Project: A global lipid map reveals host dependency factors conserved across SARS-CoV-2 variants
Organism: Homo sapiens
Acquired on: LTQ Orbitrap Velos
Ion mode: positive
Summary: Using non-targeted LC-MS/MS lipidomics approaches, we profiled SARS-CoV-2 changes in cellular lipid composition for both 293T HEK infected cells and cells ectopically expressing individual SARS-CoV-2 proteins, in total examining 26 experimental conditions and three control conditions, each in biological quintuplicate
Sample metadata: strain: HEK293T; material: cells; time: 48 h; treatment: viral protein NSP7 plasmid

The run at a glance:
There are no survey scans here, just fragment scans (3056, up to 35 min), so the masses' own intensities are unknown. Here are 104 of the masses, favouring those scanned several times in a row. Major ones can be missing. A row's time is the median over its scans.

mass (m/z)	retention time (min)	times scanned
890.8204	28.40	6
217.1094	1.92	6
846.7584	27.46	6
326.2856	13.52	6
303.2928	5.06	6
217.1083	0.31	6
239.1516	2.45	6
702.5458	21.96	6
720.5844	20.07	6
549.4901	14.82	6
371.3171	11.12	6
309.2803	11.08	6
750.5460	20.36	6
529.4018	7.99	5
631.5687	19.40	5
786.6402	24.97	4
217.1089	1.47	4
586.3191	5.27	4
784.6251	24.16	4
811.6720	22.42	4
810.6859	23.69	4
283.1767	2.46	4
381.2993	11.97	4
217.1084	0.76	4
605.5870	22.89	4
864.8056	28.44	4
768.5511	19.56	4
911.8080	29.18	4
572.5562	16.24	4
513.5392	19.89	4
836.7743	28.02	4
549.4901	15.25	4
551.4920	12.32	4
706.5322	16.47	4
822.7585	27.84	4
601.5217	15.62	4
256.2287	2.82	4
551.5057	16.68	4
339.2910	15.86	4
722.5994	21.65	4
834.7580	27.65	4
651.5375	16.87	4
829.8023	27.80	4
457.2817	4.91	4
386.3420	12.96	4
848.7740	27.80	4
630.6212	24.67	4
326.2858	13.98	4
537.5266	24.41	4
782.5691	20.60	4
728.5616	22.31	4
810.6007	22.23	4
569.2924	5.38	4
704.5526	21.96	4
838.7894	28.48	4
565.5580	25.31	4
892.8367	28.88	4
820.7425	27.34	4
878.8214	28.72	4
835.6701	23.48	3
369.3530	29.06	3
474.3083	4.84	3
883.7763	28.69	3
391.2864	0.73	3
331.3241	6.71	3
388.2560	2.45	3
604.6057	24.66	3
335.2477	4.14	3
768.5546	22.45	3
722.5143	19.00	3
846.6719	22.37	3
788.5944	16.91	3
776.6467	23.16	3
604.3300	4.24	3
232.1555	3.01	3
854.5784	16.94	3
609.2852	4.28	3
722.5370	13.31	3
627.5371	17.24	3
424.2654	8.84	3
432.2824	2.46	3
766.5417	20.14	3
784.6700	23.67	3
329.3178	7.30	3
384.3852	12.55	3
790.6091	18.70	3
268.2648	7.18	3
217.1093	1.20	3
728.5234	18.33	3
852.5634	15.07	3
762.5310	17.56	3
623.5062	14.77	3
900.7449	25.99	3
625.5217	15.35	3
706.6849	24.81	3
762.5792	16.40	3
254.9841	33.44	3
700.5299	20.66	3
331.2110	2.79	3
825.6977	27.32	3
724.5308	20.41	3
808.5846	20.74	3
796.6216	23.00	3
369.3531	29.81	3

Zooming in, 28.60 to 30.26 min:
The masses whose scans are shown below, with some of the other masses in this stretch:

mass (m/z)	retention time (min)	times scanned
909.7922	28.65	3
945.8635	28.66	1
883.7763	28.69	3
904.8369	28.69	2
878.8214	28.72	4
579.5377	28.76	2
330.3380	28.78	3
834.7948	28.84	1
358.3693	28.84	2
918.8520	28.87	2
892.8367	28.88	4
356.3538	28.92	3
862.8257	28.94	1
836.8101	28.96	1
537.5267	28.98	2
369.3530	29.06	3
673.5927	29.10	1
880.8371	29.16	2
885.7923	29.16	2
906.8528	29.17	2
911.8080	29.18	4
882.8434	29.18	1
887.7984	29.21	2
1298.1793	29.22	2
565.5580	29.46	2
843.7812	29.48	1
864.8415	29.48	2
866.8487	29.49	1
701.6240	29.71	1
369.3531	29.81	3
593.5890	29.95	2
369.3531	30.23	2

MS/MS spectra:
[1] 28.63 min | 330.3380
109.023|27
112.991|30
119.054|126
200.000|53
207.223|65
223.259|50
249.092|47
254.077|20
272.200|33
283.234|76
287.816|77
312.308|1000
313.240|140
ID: Best ion formula, uncertain: C20H44NO2+. Some main peaks are unassigned, so the spectrum may be mixed.

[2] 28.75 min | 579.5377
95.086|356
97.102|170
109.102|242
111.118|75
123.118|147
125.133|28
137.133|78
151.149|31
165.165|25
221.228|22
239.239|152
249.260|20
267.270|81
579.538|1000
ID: Composition C37H71O4+; not identified further. Confidence 1.00. Class: Glycerolipids.
Annotated peaks: 95.086: C7H11+; 97.102: C7H13+; 109.102: C8H13+; 111.118: C8H15+; 123.118: C9H15+; 125.133: C9H17+; 137.133: C10H17+; 151.149: C11H19+; 165.165: C12H21+; 221.228: C16H29+; 239.239: C16H31O+; 267.270: C18H35O+; 579.538: C37H71O4+ precursor

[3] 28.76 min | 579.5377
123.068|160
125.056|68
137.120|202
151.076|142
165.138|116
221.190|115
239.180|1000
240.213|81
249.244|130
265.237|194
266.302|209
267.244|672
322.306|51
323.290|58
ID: Composition C37H71O4+; not identified further. A better scan would help confirm this.

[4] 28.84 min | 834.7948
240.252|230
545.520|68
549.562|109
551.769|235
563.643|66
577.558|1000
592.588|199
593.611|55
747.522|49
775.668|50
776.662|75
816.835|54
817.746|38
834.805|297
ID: Best ion formula, uncertain: C53H104NO5+.
Annotated peaks: 549.562: C37H73O2+; 577.558: C38H73O3+; 834.805: C53H104NO5+ precursor

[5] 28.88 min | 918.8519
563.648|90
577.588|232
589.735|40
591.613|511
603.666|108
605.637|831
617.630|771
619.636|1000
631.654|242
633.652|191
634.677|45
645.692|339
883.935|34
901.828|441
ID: Best ion formula, uncertain: C58H112NO6+.

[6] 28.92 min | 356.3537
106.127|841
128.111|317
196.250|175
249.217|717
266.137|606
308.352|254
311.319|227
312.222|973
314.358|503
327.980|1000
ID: Likely formula C22H45NO2 ([M+H]+, ion C22H46NO2+). Some main peaks are unassigned, so the spectrum may be mixed.

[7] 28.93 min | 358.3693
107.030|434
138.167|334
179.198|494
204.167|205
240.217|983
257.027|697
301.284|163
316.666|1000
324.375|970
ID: Best ion formula, uncertain: C22H48NO2+. Some main peaks are unassigned, so the spectrum may be mixed.

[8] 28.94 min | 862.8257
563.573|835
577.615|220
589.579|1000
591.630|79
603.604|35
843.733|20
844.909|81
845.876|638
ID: Best ion formula, uncertain: C55H108NO5+. A better scan would help confirm this.

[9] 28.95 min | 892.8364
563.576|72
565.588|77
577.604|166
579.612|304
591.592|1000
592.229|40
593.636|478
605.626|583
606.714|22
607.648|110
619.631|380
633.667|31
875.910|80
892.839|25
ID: Best ion formula, uncertain: C56H110NO6+. A better scan would help confirm this.

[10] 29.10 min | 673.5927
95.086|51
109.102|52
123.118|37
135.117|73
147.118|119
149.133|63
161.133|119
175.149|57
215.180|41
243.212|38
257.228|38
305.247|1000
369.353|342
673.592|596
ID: Likely formula C45H78O2 ([M+Na]+, ion C45H78NaO2+). Confidence 0.97. Class: Steroids and steroid derivatives.
Annotated peaks: 95.086: C7H11+; 109.102: C8H13+; 135.117: C10H15+; 147.118: C11H15+; 149.133: C11H17+; 161.133: C12H17+; 175.149: C13H19+; 215.180: C16H23+; 305.247: C18H34NaO2+; 369.353: C27H45+; 673.592: C45H78NaO2+ precursor

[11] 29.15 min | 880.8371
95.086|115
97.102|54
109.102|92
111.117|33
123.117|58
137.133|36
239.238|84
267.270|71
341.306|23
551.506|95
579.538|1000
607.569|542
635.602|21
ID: [M+NH4]+ of TG 52:0, C55H106O6 (rule-based lipid annotation).
Annotated peaks: 95.086: C7H11+; 97.102: C7H13+; 109.102: C8H13+; 123.117: C9H15+; 239.238: C16H31O+; 267.270: C18H35O+; 551.506: C35H67O4+; 579.538: C37H71O4+; 607.569: C39H75O4+

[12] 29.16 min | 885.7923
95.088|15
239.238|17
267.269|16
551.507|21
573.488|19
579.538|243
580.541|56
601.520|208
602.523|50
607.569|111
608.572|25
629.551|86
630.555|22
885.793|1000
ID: Appears at about the same time as scan 11, and together they fit one molecule, C55H106O6, as [M+NH4]+ there and [M+Na]+ here. So this ion is probably C55H106NaO6+.
Annotated peaks: 239.238: C16H31O+; 267.269: C18H35O+; 551.507: C35H67O4+; 573.488: C35H66NaO4+; 579.538: C37H71O4+; 601.520: C37H70NaO4+; 607.569: C39H75O4+; 629.551: C39H74NaO4+; 885.793: C55H106NaO6+ precursor

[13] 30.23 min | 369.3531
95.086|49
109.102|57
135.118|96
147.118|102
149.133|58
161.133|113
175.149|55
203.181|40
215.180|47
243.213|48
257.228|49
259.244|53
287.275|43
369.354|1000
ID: Composition C27H45+; not identified further. Confidence 1.00. Class: Steroids and steroid derivatives.
Annotated peaks: 95.086: C7H11+; 109.102: C8H13+; 135.118: C10H15+; 147.118: C11H15+; 149.133: C11H17+; 161.133: C12H17+; 175.149: C13H19+; 203.181: C15H23+; 215.180: C16H23+; 243.213: C18H27+; 257.228: C19H29+; 259.244: C19H31+; 287.275: C21H35+; 369.354: C27H45+ precursor

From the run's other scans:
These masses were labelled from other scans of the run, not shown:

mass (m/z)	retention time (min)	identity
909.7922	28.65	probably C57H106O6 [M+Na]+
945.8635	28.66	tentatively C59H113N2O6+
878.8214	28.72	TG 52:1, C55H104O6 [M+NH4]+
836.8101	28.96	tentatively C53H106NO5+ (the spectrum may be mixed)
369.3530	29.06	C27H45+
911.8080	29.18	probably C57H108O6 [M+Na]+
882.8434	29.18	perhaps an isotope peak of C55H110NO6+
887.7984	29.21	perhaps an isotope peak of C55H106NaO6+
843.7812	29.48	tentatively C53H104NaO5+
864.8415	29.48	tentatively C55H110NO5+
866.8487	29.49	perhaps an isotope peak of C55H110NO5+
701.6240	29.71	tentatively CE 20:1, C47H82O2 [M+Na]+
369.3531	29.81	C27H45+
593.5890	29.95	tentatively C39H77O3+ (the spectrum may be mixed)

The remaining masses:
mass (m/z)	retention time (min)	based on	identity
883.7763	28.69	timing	probably [M+Na]+ of the molecule that gives 878.8214 (TG 52:1)
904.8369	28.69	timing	probably [M+NH4]+ of the molecule that gives 909.7922 (C57H106O6)
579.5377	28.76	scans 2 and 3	C37H71O4+
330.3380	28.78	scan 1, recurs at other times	tentatively C20H44NO2+ (the spectrum may be mixed) (perhaps background, or a peak's tail)
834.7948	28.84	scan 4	tentatively C53H104NO5+
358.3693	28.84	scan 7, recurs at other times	tentatively C22H48NO2+ (the spectrum may be mixed) (perhaps background, or a peak's tail)
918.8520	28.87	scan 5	tentatively C58H112NO6+
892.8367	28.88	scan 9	tentatively C56H110NO6+
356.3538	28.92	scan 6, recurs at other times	probably C22H45NO2 [M+H]+ (the spectrum may be mixed) (perhaps background, or a peak's tail)
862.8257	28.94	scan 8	tentatively C55H108NO5+
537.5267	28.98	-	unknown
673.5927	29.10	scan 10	probably C45H78O2 [M+Na]+
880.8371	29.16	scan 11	TG 52:0, C55H106O6 [M+NH4]+
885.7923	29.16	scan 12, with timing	probably [M+Na]+ of the molecule that gives 880.8371 (TG 52:0)
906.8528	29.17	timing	probably [M+NH4]+ of the molecule that gives 911.8080 (C57H108O6)
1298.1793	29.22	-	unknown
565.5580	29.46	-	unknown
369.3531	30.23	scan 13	C27H45+

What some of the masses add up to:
- At 28.65 min, 2 masses probably come from one molecule, C57H106O6: 909.7922 [M+Na]+ and 904.8369 [M+NH4]+.
- At 28.72 min, 2 masses probably come from one molecule, TG 52:1 (C55H104O6): 878.8214 [M+NH4]+ and 883.7763 [M+Na]+.
- At 29.16 min, 2 masses probably come from one molecule, TG 52:0 (C55H106O6): 880.8371 [M+NH4]+ and 885.7923 [M+Na]+.
- At 29.18 min, 2 masses probably come from one molecule, C57H108O6: 911.8080 [M+Na]+ and 906.8528 [M+NH4]+.